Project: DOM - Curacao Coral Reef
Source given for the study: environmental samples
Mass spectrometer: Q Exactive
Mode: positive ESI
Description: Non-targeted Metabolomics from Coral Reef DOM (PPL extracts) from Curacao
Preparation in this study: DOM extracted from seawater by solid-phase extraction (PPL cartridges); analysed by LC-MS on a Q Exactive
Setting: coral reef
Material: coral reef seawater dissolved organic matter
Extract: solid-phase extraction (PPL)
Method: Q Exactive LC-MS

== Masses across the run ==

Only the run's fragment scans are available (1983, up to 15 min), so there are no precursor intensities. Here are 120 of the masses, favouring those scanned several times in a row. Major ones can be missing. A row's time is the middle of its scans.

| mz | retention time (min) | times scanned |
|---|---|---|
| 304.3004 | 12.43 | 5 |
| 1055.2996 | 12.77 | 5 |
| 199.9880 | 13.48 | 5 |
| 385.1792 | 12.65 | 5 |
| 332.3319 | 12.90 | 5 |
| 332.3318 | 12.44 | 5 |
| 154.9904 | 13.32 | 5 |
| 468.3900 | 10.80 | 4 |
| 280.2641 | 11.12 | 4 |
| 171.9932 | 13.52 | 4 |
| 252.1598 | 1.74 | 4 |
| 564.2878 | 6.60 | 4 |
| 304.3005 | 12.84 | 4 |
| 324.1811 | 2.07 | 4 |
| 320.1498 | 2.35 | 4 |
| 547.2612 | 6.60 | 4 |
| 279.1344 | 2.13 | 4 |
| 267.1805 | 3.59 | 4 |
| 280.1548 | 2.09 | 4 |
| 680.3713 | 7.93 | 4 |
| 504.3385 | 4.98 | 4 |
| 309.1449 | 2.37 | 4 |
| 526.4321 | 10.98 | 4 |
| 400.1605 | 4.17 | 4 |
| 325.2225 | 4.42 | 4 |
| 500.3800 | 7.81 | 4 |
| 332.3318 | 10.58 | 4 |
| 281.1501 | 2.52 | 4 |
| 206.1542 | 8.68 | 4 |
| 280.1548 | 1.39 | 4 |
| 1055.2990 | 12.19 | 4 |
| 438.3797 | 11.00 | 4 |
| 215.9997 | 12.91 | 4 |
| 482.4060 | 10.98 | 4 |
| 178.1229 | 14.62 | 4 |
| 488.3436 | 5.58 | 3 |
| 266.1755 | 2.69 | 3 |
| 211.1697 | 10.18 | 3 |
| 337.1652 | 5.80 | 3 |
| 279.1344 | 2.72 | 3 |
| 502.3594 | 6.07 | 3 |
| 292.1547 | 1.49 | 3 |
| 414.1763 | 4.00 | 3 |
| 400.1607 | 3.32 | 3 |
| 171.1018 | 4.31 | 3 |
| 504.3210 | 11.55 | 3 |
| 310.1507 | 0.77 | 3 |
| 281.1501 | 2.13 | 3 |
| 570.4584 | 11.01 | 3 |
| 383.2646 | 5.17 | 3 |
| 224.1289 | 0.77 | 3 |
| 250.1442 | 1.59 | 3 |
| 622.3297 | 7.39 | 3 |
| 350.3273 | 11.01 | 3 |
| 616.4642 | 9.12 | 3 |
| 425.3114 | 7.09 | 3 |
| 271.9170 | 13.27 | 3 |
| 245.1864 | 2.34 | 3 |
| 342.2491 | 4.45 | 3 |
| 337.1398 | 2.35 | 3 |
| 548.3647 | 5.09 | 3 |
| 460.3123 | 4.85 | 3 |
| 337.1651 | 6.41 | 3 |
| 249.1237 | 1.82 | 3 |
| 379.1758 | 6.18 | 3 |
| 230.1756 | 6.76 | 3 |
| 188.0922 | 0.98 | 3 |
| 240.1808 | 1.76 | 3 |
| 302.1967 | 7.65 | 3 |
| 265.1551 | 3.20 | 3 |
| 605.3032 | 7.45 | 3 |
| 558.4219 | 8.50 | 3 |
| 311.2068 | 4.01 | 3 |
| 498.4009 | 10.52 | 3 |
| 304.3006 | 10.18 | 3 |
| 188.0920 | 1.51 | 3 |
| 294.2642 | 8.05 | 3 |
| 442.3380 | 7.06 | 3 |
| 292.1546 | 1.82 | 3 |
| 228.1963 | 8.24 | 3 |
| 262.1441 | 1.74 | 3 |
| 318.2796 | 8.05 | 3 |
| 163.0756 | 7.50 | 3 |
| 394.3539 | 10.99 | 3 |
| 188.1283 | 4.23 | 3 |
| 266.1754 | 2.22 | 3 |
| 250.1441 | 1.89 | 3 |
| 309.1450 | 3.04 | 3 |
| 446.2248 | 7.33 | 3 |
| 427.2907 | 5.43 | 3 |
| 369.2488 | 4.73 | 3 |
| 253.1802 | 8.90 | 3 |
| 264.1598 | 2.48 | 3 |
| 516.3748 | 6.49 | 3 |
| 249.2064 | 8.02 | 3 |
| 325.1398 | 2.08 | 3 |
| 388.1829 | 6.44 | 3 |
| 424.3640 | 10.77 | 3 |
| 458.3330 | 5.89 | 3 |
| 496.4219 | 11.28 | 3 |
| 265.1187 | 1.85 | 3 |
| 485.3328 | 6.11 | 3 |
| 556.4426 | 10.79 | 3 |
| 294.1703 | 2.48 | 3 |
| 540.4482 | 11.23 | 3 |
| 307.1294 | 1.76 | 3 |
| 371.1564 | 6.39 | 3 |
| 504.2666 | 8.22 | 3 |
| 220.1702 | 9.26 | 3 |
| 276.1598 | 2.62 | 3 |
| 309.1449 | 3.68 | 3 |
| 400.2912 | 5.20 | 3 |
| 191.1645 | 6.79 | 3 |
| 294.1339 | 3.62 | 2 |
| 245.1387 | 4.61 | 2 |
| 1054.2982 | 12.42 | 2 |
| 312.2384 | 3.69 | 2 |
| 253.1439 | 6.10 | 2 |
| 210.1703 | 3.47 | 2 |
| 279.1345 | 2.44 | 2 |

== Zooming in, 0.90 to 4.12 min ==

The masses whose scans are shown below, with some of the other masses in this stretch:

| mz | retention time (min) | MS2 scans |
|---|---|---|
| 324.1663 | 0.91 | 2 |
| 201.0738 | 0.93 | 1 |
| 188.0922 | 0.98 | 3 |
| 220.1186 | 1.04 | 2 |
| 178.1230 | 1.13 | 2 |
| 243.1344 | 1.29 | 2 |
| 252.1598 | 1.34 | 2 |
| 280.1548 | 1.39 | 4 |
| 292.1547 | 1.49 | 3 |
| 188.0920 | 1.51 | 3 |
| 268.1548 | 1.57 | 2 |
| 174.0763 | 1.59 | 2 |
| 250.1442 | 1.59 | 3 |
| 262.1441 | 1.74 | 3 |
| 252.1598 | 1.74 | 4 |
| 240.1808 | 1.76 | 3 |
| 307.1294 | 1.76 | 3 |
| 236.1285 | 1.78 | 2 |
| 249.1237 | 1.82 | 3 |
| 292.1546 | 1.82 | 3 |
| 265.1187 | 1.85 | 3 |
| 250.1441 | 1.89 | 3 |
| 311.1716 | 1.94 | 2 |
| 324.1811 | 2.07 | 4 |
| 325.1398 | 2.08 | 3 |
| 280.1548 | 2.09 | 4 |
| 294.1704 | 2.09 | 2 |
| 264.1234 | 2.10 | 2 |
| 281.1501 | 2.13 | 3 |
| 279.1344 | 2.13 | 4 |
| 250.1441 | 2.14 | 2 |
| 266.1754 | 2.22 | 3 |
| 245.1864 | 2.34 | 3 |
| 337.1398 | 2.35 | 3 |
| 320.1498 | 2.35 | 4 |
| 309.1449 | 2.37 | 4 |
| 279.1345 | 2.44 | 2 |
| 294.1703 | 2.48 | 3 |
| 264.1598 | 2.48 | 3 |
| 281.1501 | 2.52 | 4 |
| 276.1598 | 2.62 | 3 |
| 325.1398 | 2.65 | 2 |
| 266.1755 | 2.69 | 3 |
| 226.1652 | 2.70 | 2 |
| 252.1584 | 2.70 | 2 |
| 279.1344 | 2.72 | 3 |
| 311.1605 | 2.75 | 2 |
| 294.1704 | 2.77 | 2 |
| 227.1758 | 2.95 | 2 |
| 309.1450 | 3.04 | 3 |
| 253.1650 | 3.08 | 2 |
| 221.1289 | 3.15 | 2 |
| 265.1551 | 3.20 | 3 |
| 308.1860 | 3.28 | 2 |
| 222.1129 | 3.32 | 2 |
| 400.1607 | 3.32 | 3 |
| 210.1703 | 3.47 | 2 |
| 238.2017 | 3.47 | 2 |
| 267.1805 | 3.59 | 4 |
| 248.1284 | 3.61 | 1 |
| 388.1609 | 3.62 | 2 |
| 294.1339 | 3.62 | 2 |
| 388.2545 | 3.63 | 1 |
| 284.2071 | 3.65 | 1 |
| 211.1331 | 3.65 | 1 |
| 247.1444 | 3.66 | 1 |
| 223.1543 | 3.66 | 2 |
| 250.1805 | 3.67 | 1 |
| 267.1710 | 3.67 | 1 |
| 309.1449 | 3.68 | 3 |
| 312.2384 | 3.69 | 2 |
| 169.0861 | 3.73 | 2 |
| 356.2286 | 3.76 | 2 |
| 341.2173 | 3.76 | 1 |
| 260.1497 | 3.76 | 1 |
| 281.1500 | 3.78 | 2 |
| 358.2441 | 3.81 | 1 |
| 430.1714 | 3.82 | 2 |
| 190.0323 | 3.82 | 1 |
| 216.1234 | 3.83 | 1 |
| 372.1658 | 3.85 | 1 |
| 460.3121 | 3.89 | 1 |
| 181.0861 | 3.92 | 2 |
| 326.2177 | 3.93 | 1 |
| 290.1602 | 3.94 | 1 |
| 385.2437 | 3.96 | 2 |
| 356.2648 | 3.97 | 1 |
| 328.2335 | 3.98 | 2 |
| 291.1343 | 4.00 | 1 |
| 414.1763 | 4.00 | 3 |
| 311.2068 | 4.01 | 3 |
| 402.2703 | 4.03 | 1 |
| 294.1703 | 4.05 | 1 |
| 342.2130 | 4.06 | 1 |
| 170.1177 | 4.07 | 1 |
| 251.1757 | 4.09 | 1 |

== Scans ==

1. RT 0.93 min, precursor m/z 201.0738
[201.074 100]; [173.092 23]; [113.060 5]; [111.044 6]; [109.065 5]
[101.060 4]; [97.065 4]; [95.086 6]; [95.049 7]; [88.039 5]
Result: Best ion formula, uncertain: C7H14NaO5+.

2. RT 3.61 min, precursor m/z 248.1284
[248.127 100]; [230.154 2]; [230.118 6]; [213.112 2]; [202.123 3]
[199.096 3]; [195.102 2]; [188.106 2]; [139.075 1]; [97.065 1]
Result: The ion is C14H18NO3+.
Fragment ions:
  97.065: C6H9O+ (C8H9NO2 lost)
  139.075: C8H11O2+ (C6H7NO lost)
  195.102: C11H15O3+ (C3H3N lost)
  202.123: C13H16NO+ (CH2O2 lost)
  230.118: C14H16NO2+ (H2O lost)
  248.127: precursor

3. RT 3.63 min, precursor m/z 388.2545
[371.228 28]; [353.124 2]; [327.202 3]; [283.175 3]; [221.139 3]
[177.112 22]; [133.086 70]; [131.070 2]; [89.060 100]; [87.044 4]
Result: Best structure, with high confidence: Octaethylene glycol, OCCOCCOCCOCCOCCOCCOCCOCCO (C16H34O9, [M+NH4]+).
Ranked candidates for C16H34O9 [M+NH4]+:
  Octaethylene glycol, OCCOCCOCCOCCOCCOCCOCCOCCO, p=91%
  not listed, p=9%
Fragment ions:
  87.044: C4H7O2+
  89.060: C4H9O2+ (piece *CCOCCO)
  133.086: C6H13O3+ (piece *CCOCCOCCO)
  177.112: C8H17O4+ (piece *CCOCCOCCOCCO)
  371.228: C16H35O9+ (NH3 lost)

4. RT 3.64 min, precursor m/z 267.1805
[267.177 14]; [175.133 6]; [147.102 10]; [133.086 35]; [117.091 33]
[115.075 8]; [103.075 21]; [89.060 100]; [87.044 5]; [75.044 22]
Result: The ion is C12H27O6+.
Fragment ions:
  75.044: C3H7O2+ (C9H20O4 lost)
  87.044: C4H7O2+
  89.060: C4H9O2+ (C8H18O4 lost)
  103.075: C5H11O2+ (C7H16O4 lost)
  115.075: C6H11O2+
  117.091: C6H13O2+ (C6H14O4 lost)
  133.086: C6H13O3+ (C6H14O3 lost)
  147.102: C7H15O3+ (C5H12O3 lost)
  175.133: C9H19O3+ (C3H8O3 lost)

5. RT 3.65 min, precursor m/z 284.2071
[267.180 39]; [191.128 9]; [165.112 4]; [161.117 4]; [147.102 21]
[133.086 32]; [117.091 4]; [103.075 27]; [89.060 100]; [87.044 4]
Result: Ion C12H30NO6+, likely [M+NH4]+ of C12H26O6; structure open. Likely class: Organooxygen compounds.
Ranked candidates for C12H26O6 [M+NH4]+:
  CC(CO)OCC(C)OCCOCCOCCO (in silico), p=5%
  CC(O)COC(C)COCCOCCOCCO (in silico), p=5%
  COCCOCCOCCOCCOC(C)CO, p=3%
  not listed, p=87%
Fragment ions:
  87.044: C4H7O2+
  89.060: C4H9O2+
  103.075: C5H11O2+
  133.086: C6H13O3+
  147.102: C7H15O3+
  191.128: C9H19O4+
  267.180: C12H27O6+ (NH3 lost)

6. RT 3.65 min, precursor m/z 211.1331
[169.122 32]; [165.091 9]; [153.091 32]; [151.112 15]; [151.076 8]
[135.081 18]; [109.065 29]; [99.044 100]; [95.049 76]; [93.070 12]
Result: The ion is C12H19O3+.
Fragment ions:
  93.070: C7H9+ (C5H10O3 lost)
  95.049: C6H7O+ (C6H12O2 lost)
  99.044: C5H7O2+ (C7H12O lost)
  109.065: C7H9O+ (C5H10O2 lost)
  135.081: C9H11O+ (C3H8O2 lost)
  151.076: C9H11O2+ (C3H8O lost)
  151.112: C10H15O+ (C2H4O2 lost)
  153.091: C9H13O2+ (C3H6O lost)
  165.091: C10H13O2+ (C2H6O lost)
  169.122: C10H17O2+ (C2H2O lost)

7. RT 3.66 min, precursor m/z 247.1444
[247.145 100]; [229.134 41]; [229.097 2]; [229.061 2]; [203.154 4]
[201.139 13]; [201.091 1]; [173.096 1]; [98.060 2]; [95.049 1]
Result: The ion is C14H19N2O2+.
Fragment ions:
  98.060: C5H8NO+ (C9H11NO lost)
  201.139: C13H17N2+ (CH2O2 lost)
  203.154: C13H19N2+ (CO2 lost)
  229.134: C14H17N2O+ (H2O lost)
  247.145: precursor

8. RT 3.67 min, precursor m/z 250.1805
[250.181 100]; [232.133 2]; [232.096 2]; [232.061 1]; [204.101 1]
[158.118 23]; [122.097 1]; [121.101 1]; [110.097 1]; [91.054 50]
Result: Ion C15H24NO2+, likely [M]+ of C15H24NO2; structure open.
Ranked candidates:
  C[N+](C)(CCCCCC(=O)O)Cc1ccccc1 as [M]+ (in silico), p=21%
  8-(benzylamino)octanoic acid, O=C(O)CCCCCCCNCc1ccccc1 as [M+H]+, p=3%
  not listed, p=76%
Fragment ions:
  91.054: C7H7+ (C8H17NO2 lost)
  158.118: C8H16NO2+ (C7H8 lost)
  250.181: precursor

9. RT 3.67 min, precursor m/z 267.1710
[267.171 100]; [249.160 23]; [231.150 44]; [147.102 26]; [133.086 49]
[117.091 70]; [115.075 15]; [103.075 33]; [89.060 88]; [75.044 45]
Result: Best ion formula, uncertain: C14H23N2O3+.
Fragment ions:
  75.044: C3H7O2+ (C11H16N2O lost)
  103.075: C5H11O2+ (C9H12N2O lost)
  115.075: C6H11O2+ (C8H12N2O lost)
  117.091: C6H13O2+ (C8H10N2O lost)
  147.102: C7H15O3+ (C7H8N2 lost)
  231.150: C14H19N2O+ (2 H2O lost)
  249.160: C14H21N2O2+ (H2O lost)
  267.171: precursor

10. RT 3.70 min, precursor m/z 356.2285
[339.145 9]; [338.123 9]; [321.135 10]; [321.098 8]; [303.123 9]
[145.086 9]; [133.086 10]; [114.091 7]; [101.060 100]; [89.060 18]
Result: Ion C15H34NO8+, likely [M+NH4]+ of C15H30O8; structure open.
Fragment ions:
  89.060: C4H9O2+
  101.060: C5H9O2+
  133.086: C6H13O3+
  145.086: C7H13O3+

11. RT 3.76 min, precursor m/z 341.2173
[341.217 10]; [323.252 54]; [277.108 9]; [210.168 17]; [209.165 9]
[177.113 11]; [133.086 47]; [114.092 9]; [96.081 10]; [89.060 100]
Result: Ion C15H33O8+, likely [M+H]+ of C15H32O8; structure open.
Ranked candidates for C15H32O8 [M+H]+:
  COCCOCCOCCOCCOCCOCCOCCO, p=15%
  not listed, p=85%
Fragment ions:
  89.060: C4H9O2+
  133.086: C6H13O3+
  177.113: C8H17O4+ (C7H16O4 lost)
  341.217: precursor

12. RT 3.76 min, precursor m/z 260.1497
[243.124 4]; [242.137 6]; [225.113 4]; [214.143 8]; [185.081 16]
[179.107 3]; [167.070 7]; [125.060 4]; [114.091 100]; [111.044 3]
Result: Ion C12H22NO5+, likely [M+H]+ of C12H21NO5; structure open.
Ranked candidates for C12H21NO5 [M+H]+:
  6-(5-carboxypentylamino)-6-oxohexanoic acid, O=C(O)CCCCCNC(=O)CCCCC(=O)O, p=18%
  not listed, p=82%
Fragment ions:
  114.091: C6H12NO+ (C6H10O4 lost)
  125.060: C7H9O2+ (C5H13NO3 lost)
  167.070: C9H11O3+
  185.081: C9H13O4+ (C3H9NO lost)
  214.143: C11H20NO3+ (CH2O2 lost)
  225.113: C12H17O4+ (H2O + NH3 lost)

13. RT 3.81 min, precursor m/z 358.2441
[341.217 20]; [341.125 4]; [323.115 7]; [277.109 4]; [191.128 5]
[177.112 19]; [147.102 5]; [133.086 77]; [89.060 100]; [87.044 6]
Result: Elutes with scan 11, and the two masses fit one molecule, C15H32O8, as [M+H]+ there and [M+NH4]+ here. So this ion is probably C15H36NO8+.
Ranked candidates for C15H32O8 [M+NH4]+:
  COCCOCCOCCOCCOCCOCCOCCO, p=8%
  OCCCOCCOCCOCCOCCOCCOCCO, p=5%
  not listed, p=87%
Fragment ions:
  87.044: C4H7O2+
  89.060: C4H9O2+
  133.086: C6H13O3+
  147.102: C7H15O3+
  177.112: C8H17O4+
  191.128: C9H19O4+
  341.217: C15H33O8+ (NH3 lost)

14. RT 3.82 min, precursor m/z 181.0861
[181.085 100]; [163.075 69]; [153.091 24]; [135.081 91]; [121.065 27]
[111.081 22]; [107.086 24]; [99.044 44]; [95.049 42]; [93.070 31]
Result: The ion is C10H13O3+.
Fragment ions:
  93.070: C7H9+ (C3H4O3 lost)
  95.049: C6H7O+ (C4H6O2 lost)
  99.044: C5H7O2+ (C5H6O lost)
  107.086: C8H11+ (C2H2O3 lost)
  111.081: C7H11O+ (C3H2O2 lost)
  121.065: C8H9O+ (C2H4O2 lost)
  135.081: C9H11O+ (CH2O2 lost)
  153.091: C9H13O2+ (CO lost)
  163.075: C10H11O2+ (H2O lost)
  181.085: precursor

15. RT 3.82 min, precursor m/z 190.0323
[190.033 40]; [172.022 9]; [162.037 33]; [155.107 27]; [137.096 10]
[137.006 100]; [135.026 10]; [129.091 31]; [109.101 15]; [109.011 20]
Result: The ion is C10H8NOS+.
Ranked candidates for C10H9NO2S [M+H-H2O]+:
  2-(2-cyanoethylsulfanyl)benzoic acid, N#CCCSc1ccccc1C(=O)O, p=9%
  2-(1-cyanoethylsulfanyl)benzoic acid, CC(C#N)Sc1ccccc1C(=O)O, p=3%
  not listed, p=88%
Fragment ions:
  109.011: C6H5S+ (C4H3NO lost)
  135.026: C8H7S+ (C2HNO lost)
  137.006: C7H5OS+ (C3H3N lost)
  162.037: C9H8NS+ (CO lost)
  172.022: C10H6NS+ (H2O lost)
  190.033: precursor

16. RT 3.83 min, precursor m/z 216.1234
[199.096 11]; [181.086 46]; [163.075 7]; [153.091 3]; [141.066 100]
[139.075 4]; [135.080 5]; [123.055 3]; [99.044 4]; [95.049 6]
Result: Ion C10H18NO4+, likely [M+NH4]+ of C10H14O4; structure open. Some main peaks are unassigned, so the spectrum may be mixed.

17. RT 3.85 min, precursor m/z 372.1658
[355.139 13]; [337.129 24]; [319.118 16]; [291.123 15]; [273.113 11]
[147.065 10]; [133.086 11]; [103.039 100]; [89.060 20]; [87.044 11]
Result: The ion is C17H26NO8+.
Fragment ions:
  87.044: C4H7O2+
  89.060: C4H9O2+
  103.039: C4H7O3+
  133.086: C6H13O3+
  147.065: C6H11O4+
  273.113: C16H17O4+
  291.123: C16H19O5+
  319.118: C17H19O6+ (2 H2O + NH3 lost)
  337.129: C17H21O7+ (H2O + NH3 lost)
  355.139: C17H23O8+ (NH3 lost)

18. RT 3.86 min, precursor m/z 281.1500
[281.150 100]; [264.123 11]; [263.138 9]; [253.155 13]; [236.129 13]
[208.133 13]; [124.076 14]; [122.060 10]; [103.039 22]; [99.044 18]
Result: Best ion formula, uncertain: C14H21N2O4+.
Fragment ions:
  99.044: C5H7O2+ (C9H14N2O2 lost)
  103.039: C4H7O3+ (C10H14N2O lost)
  122.060: C7H8NO+ (C7H13NO3 lost)
  124.076: C7H10NO+ (C7H11NO3 lost)
  208.133: C12H18NO2+ (C2H3NO2 lost)
  236.129: C13H18NO3+ (CH3NO lost)
  253.155: C13H21N2O3+ (CO lost)
  264.123: C14H18NO4+ (NH3 lost)
  281.150: precursor

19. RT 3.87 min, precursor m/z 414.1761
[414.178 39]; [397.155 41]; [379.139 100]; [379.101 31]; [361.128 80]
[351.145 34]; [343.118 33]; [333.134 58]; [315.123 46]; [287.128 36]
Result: Ion C19H28NO9+, likely [M+NH4]+ of C19H24O9; structure open.
Fragment ions:
  287.128: C17H19O4+
  315.123: C18H19O5+
  333.134: C18H21O6+
  343.118: C19H19O6+
  351.145: C18H23O7+ (CH5NO2 lost)
  361.128: C19H21O7+ (2 H2O + NH3 lost)
  379.139: C19H23O8+ (H2O + NH3 lost)
  414.178: precursor

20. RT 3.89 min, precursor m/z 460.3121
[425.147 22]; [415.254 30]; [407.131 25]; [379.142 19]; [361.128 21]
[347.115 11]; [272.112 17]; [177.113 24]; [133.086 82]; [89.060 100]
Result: Ion C20H46NO10+, likely [M+NH4]+ of C20H42O10; structure open. Likely class: Organooxygen compounds.
Fragment ions:
  89.060: C4H9O2+
  133.086: C6H13O3+
  177.113: C8H17O4+
  415.254: C18H39O10+ (C2H7N lost)

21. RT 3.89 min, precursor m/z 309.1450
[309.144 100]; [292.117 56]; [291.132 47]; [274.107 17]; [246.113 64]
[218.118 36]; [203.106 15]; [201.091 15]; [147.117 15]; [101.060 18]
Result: The ion is C15H21N2O5+.
Fragment ions:
  101.060: C5H9O2+
  147.117: C11H15+ (C4H6N2O5 lost)
  201.091: C13H13O2+ (C2H8N2O3 lost)
  218.118: C13H16NO2+ (C2H5NO3 lost)
  246.113: C14H16NO3+ (CH5NO2 lost)
  274.107: C15H16NO4+ (H2O + NH3 lost)
  292.117: C15H18NO5+ (NH3 lost)
  309.144: precursor

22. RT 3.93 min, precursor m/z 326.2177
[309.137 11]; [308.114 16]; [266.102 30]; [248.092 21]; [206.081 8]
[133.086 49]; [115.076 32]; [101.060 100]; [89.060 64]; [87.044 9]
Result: Ion C14H32NO7+, likely [M+NH4]+ of C14H28O7; structure open.
Ranked candidates for C14H28O7 [M+NH4]+:
  C=COCCOCCOCCOCCOCCOCCO, p=16%
  21-Crown-7, C1COCCOCCOCCOCCOCCOCCO1, p=4%
  not listed, p=80%
Fragment ions:
  87.044: C4H7O2+
  89.060: C4H9O2+
  101.060: C5H9O2+
  115.076: C6H11O2+
  133.086: C6H13O3+ (C8H19NO4 lost)

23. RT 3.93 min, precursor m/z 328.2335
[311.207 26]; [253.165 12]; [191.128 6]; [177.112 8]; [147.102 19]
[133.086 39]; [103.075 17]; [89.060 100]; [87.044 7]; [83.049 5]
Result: Ion C14H34NO7+, likely [M+NH4]+ of C14H30O7; structure open. Likely class: Organooxygen compounds.
Ranked candidates for C14H30O7 [M+NH4]+:
  OCCCOCCOCCOCCOCCOCCCO, p=10%
  OCCCOCCCOCCOCCOCCOCCO (in silico), p=5%
  CC(O)COC(C)COCCOCCOCCOCCO (in silico), p=4%
  not listed, p=81%
Fragment ions:
  83.049: C5H7O+
  87.044: C4H7O2+
  89.060: C4H9O2+
  103.075: C5H11O2+
  133.086: C6H13O3+
  147.102: C7H15O3+
  177.112: C8H17O4+
  253.165: C11H25O6+ (C3H9NO lost)
  311.207: C14H31O7+ (NH3 lost)

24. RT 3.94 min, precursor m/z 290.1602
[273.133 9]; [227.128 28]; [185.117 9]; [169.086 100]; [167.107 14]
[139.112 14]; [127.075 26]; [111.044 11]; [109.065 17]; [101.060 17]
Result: The ion is C13H24NO6+.
Fragment ions:
  101.060: C5H9O2+ (C8H15NO4 lost)
  109.065: C7H9O+ (C6H15NO5 lost)
  111.044: C6H7O2+ (C7H17NO4 lost)
  127.075: C7H11O2+ (C6H13NO4 lost)
  139.112: C9H15O+ (C4H9NO5 lost)
  167.107: C10H15O2+ (C3H9NO4 lost)
  169.086: C9H13O3+ (C4H11NO3 lost)
  185.117: C10H17O3+ (C3H7NO3 lost)
  227.128: C12H19O4+ (CH5NO2 lost)
  273.133: C13H21O6+ (NH3 lost)

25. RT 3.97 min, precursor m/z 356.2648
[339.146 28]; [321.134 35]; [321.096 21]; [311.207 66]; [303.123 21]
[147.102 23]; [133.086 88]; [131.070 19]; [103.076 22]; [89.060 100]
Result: Ion C16H38NO7+, likely [M+NH4]+ of C16H34O7; structure open. Likely class: Organooxygen compounds.
Fragment ions:
  89.060: C4H9O2+
  103.076: C5H11O2+
  131.070: C6H11O3+
  133.086: C6H13O3+
  147.102: C7H15O3+
  311.207: C14H31O7+ (C2H7N lost)

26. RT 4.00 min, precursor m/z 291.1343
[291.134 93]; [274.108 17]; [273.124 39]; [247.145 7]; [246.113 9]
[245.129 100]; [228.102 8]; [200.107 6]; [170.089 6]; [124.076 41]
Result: The ion is C15H19N2O4+.
Fragment ions:
  124.076: C7H10NO+ (C8H9NO3 lost)
  200.107: C13H14NO+ (C2H5NO3 lost)
  228.102: C14H14NO2+ (CH5NO2 lost)
  245.129: C14H17N2O2+ (CH2O2 lost)
  246.113: C14H16NO3+ (CH3NO lost)
  247.145: C14H19N2O2+ (CO2 lost)
  273.124: C15H17N2O3+ (H2O lost)
  274.108: C15H16NO4+ (NH3 lost)
  291.134: precursor

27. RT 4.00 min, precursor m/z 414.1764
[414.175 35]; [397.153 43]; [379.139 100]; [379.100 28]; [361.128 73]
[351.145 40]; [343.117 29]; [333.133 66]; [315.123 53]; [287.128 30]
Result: Ion C19H28NO9+, likely [M+NH4]+ of C19H24O9; structure open.
Fragment ions:
  287.128: C17H19O4+
  315.123: C18H19O5+
  333.133: C18H21O6+
  343.117: C19H19O6+
  351.145: C18H23O7+ (CH5NO2 lost)
  361.128: C19H21O7+ (2 H2O + NH3 lost)
  379.139: C19H23O8+ (H2O + NH3 lost)
  414.175: precursor

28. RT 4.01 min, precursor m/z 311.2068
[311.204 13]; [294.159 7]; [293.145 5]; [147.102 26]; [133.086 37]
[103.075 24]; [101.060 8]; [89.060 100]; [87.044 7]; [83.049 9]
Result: Appears at about the same time as scan 23, and the two masses fit one molecule, C14H30O7, as [M+NH4]+ there and [M+H]+ here. So this ion is probably C14H31O7+.
Fragment ions:
  83.049: C5H7O+
  87.044: C4H7O2+
  89.060: C4H9O2+
  101.060: C5H9O2+
  103.075: C5H11O2+
  133.086: C6H13O3+ (C8H18O4 lost)
  147.102: C7H15O3+ (C7H16O4 lost)
  311.204: precursor

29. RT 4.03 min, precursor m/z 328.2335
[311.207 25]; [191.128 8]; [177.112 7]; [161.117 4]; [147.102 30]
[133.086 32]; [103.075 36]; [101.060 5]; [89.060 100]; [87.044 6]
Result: Ion C14H34NO7+, likely [M+NH4]+ of C14H30O7; structure open. Likely class: Organooxygen compounds.
Ranked candidates for C14H30O7 [M+NH4]+:
  OCCCOCCOCCOCCOCCOCCCO, p=10%
  OCCCOCCCOCCOCCOCCOCCO (in silico), p=5%
  CC(O)COC(C)COCCOCCOCCOCCO (in silico), p=4%
  not listed, p=81%
Fragment ions:
  87.044: C4H7O2+
  89.060: C4H9O2+
  101.060: C5H9O2+
  103.075: C5H11O2+
  133.086: C6H13O3+
  147.102: C7H15O3+
  161.117: C8H17O3+
  177.112: C8H17O4+
  311.207: C14H31O7+ (NH3 lost)

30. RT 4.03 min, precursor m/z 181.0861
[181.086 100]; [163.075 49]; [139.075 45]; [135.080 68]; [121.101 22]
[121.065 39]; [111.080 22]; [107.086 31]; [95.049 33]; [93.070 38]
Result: The ion is C10H13O3+.
Fragment ions:
  93.070: C7H9+ (C3H4O3 lost)
  95.049: C6H7O+ (C4H6O2 lost)
  107.086: C8H11+ (C2H2O3 lost)
  111.080: C7H11O+ (C3H2O2 lost)
  121.065: C8H9O+ (C2H4O2 lost)
  135.080: C9H11O+ (CH2O2 lost)
  139.075: C8H11O2+ (C2H2O lost)
  163.075: C10H11O2+ (H2O lost)
  181.086: precursor

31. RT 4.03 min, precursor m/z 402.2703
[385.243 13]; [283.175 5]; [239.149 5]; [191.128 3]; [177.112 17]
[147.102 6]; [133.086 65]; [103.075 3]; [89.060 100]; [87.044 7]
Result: Ion C17H40NO9+, likely [M+NH4]+ of C17H36O9; structure open.
Fragment ions:
  87.044: C4H7O2+
  89.060: C4H9O2+
  133.086: C6H13O3+
  147.102: C7H15O3+
  177.112: C8H17O4+
  239.149: C10H23O6+ (C7H17NO3 lost)
  283.175: C12H27O7+ (C5H13NO2 lost)
  385.243: C17H37O9+ (NH3 lost)

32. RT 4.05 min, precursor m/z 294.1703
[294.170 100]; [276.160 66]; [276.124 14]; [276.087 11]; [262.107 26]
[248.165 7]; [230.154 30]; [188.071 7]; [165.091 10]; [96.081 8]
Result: The ion is C16H24NO4+.
Fragment ions:
  96.081: C6H10N+ (C10H14O4 lost)
  165.091: C10H13O2+ (C6H11NO2 lost)
  230.154: C15H20NO+ (CH2O2 + H2O lost)
  248.165: C15H22NO2+ (CH2O2 lost)
  276.160: C16H22NO3+ (H2O lost)
  294.170: precursor

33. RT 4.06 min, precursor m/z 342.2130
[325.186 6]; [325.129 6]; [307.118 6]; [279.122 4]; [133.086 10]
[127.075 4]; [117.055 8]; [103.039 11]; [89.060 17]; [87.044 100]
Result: Ion C14H32NO8+, likely [M+NH4]+ of C14H28O8; structure open.
Fragment ions:
  87.044: C4H7O2+
  89.060: C4H9O2+
  103.039: C4H7O3+
  117.055: C5H9O3+
  133.086: C6H13O3+
  325.186: C14H29O8+ (NH3 lost)

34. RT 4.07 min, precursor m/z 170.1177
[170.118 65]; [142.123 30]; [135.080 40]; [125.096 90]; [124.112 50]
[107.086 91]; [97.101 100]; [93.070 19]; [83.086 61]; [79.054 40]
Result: The ion is C9H16NO2+.
Fragment ions:
  79.054: C6H7+ (C3H9NO2 lost)
  83.086: C6H11+ (C3H5NO2 lost)
  93.070: C7H9+ (C2H7NO2 lost)
  97.101: C7H13+ (C2H3NO2 lost)
  107.086: C8H11+ (CH5NO2 lost)
  124.112: C8H14N+ (CH2O2 lost)
  125.096: C8H13O+ (CH3NO lost)
  135.080: C9H11O+ (H2O + NH3 lost)
  142.123: C8H16NO+ (CO lost)
  170.118: precursor

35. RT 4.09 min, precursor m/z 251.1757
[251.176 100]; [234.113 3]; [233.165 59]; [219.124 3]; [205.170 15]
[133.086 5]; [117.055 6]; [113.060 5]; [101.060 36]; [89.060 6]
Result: Ion C14H23N2O2+, likely [M+H]+ of C14H22N2O2; structure open.
Fragment ions:
  101.060: C5H9O2+ (C9H14N2 lost)
  113.060: C6H9O2+ (C8H14N2 lost)
  205.170: C13H21N2+ (CH2O2 lost)
  233.165: C14H21N2O+ (H2O lost)
  251.176: precursor

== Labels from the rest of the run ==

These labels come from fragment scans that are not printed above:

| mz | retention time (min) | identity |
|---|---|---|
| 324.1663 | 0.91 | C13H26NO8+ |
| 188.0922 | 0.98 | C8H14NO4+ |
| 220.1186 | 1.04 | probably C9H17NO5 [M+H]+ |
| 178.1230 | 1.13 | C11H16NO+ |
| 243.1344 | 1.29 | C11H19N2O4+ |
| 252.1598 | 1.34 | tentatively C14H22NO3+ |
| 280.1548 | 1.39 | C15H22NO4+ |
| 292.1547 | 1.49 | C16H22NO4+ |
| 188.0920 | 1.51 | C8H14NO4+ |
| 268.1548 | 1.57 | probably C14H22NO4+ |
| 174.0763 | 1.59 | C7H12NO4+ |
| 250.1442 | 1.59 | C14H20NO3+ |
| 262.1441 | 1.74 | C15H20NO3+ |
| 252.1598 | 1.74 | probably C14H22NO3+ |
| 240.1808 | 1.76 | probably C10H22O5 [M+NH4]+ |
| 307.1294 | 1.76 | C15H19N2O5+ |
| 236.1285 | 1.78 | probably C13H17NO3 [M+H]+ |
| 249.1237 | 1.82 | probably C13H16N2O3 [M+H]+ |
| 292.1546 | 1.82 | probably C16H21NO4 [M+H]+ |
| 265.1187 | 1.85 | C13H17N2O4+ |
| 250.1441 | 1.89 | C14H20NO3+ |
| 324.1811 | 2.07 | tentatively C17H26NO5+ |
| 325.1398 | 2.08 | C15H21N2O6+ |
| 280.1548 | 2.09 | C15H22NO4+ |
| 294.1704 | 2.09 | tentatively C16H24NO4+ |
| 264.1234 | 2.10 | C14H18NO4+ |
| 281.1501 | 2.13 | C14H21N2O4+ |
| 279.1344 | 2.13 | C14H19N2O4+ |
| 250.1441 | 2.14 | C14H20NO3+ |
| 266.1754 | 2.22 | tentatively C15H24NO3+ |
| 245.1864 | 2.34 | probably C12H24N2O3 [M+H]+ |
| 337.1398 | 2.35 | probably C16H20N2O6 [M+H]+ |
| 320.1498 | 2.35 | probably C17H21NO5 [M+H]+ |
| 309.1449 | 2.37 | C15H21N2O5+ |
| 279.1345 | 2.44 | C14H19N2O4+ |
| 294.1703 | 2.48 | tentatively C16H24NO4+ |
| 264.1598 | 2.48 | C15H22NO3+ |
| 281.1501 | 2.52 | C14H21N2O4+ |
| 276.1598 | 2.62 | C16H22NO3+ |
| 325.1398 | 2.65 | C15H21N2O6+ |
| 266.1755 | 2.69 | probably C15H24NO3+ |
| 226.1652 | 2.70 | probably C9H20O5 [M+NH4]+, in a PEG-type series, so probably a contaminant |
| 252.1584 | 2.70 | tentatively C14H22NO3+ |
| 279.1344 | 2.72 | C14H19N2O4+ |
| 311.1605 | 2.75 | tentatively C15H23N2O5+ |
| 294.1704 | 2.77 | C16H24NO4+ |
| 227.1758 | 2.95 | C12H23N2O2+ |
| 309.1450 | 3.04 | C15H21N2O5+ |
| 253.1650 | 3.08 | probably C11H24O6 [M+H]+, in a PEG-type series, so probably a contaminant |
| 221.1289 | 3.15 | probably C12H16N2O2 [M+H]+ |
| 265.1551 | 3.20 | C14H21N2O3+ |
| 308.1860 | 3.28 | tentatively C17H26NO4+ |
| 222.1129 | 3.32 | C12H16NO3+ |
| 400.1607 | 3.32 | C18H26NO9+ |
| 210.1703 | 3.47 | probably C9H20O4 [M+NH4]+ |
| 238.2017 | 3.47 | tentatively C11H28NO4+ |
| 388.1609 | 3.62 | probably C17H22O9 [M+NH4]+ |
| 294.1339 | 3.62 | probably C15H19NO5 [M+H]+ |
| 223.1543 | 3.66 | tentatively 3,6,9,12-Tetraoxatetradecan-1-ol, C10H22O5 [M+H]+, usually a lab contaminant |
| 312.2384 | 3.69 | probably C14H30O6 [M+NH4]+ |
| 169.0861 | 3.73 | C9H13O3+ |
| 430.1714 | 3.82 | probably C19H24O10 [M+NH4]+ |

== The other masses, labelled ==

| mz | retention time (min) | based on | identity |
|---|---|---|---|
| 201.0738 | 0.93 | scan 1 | tentatively C7H14NaO5+ |
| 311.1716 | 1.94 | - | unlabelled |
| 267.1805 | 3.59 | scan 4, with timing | probably [M+H]+ of the molecule that gives 284.2071 (C12H26O6), in a PEG-type series, so probably a contaminant |
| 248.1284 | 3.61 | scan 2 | C14H18NO3+ |
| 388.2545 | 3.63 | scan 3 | Octaethylene glycol, C16H34O9 [M+NH4]+, usually a lab contaminant |
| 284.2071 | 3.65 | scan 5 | probably C12H26O6 [M+NH4]+, in a PEG-type series, so probably a contaminant |
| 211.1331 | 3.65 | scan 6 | C12H19O3+ |
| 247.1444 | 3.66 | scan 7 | C14H19N2O2+ |
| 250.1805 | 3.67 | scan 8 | probably C15H24NO2 [M]+ |
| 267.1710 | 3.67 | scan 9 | tentatively C14H23N2O3+ |
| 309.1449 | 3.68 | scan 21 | C15H21N2O5+ |
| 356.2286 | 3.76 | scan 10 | probably C15H30O8 [M+NH4]+ |
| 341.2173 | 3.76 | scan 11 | probably C15H32O8 [M+H]+, in a PEG-type series, so probably a contaminant |
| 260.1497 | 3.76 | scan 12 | probably C12H21NO5 [M+H]+ |
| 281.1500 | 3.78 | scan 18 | tentatively C14H21N2O4+ |
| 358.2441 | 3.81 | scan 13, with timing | probably [M+NH4]+ of the molecule that gives 341.2173 (C15H32O8), in a PEG-type series, so probably a contaminant |
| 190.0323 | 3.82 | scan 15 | C10H8NOS+ |
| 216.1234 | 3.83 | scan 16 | probably C10H14O4 [M+NH4]+ (the spectrum may be mixed) |
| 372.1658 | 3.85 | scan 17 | C17H26NO8+ |
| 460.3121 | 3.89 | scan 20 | probably C20H42O10 [M+NH4]+ |
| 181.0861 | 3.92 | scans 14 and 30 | C10H13O3+ |
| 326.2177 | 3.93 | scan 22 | probably C14H28O7 [M+NH4]+ |
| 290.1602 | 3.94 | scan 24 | C13H24NO6+ |
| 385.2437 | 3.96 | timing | probably [M+H]+ of the molecule that gives 402.2703 (C17H36O9), in a PEG-type series, so probably a contaminant |
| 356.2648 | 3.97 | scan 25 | probably C16H34O7 [M+NH4]+ |
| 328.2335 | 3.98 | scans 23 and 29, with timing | probably [M+NH4]+ of the molecule that gives 311.2068 (C14H30O7), in a PEG-type series, so probably a contaminant |
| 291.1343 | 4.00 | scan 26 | C15H19N2O4+ |
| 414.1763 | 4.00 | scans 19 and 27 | probably C19H24O9 [M+NH4]+ |
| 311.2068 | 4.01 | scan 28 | probably C14H30O7 [M+H]+, in a PEG-type series, so probably a contaminant |
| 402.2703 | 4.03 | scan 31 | probably C17H36O9 [M+NH4]+, in a PEG-type series, so probably a contaminant |
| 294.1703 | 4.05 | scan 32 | C16H24NO4+ |
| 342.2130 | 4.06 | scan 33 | probably C14H28O8 [M+NH4]+ |
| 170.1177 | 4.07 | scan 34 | C9H16NO2+ |
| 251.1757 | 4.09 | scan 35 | probably C14H22N2O2 [M+H]+ |

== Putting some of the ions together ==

- At 3.65 min, 2 masses probably come from one molecule, C12H26O6, in a PEG-type series, so probably a contaminant: 284.2071 [M+NH4]+ and 267.1805 [M+H]+.
- At 3.76 min, 2 masses probably come from one molecule, C15H32O8, in a PEG-type series, so probably a contaminant: 341.2173 [M+H]+ and 358.2441 [M+NH4]+.
- At 4.01 min, 2 masses probably come from one molecule, C14H30O7, in a PEG-type series, so probably a contaminant: 311.2068 [M+H]+ and 328.2335 [M+NH4]+.
- At 4.03 min, 2 masses probably come from one molecule, C17H36O9, in a PEG-type series, so probably a contaminant: 402.2703 [M+NH4]+ and 385.2437 [M+H]+.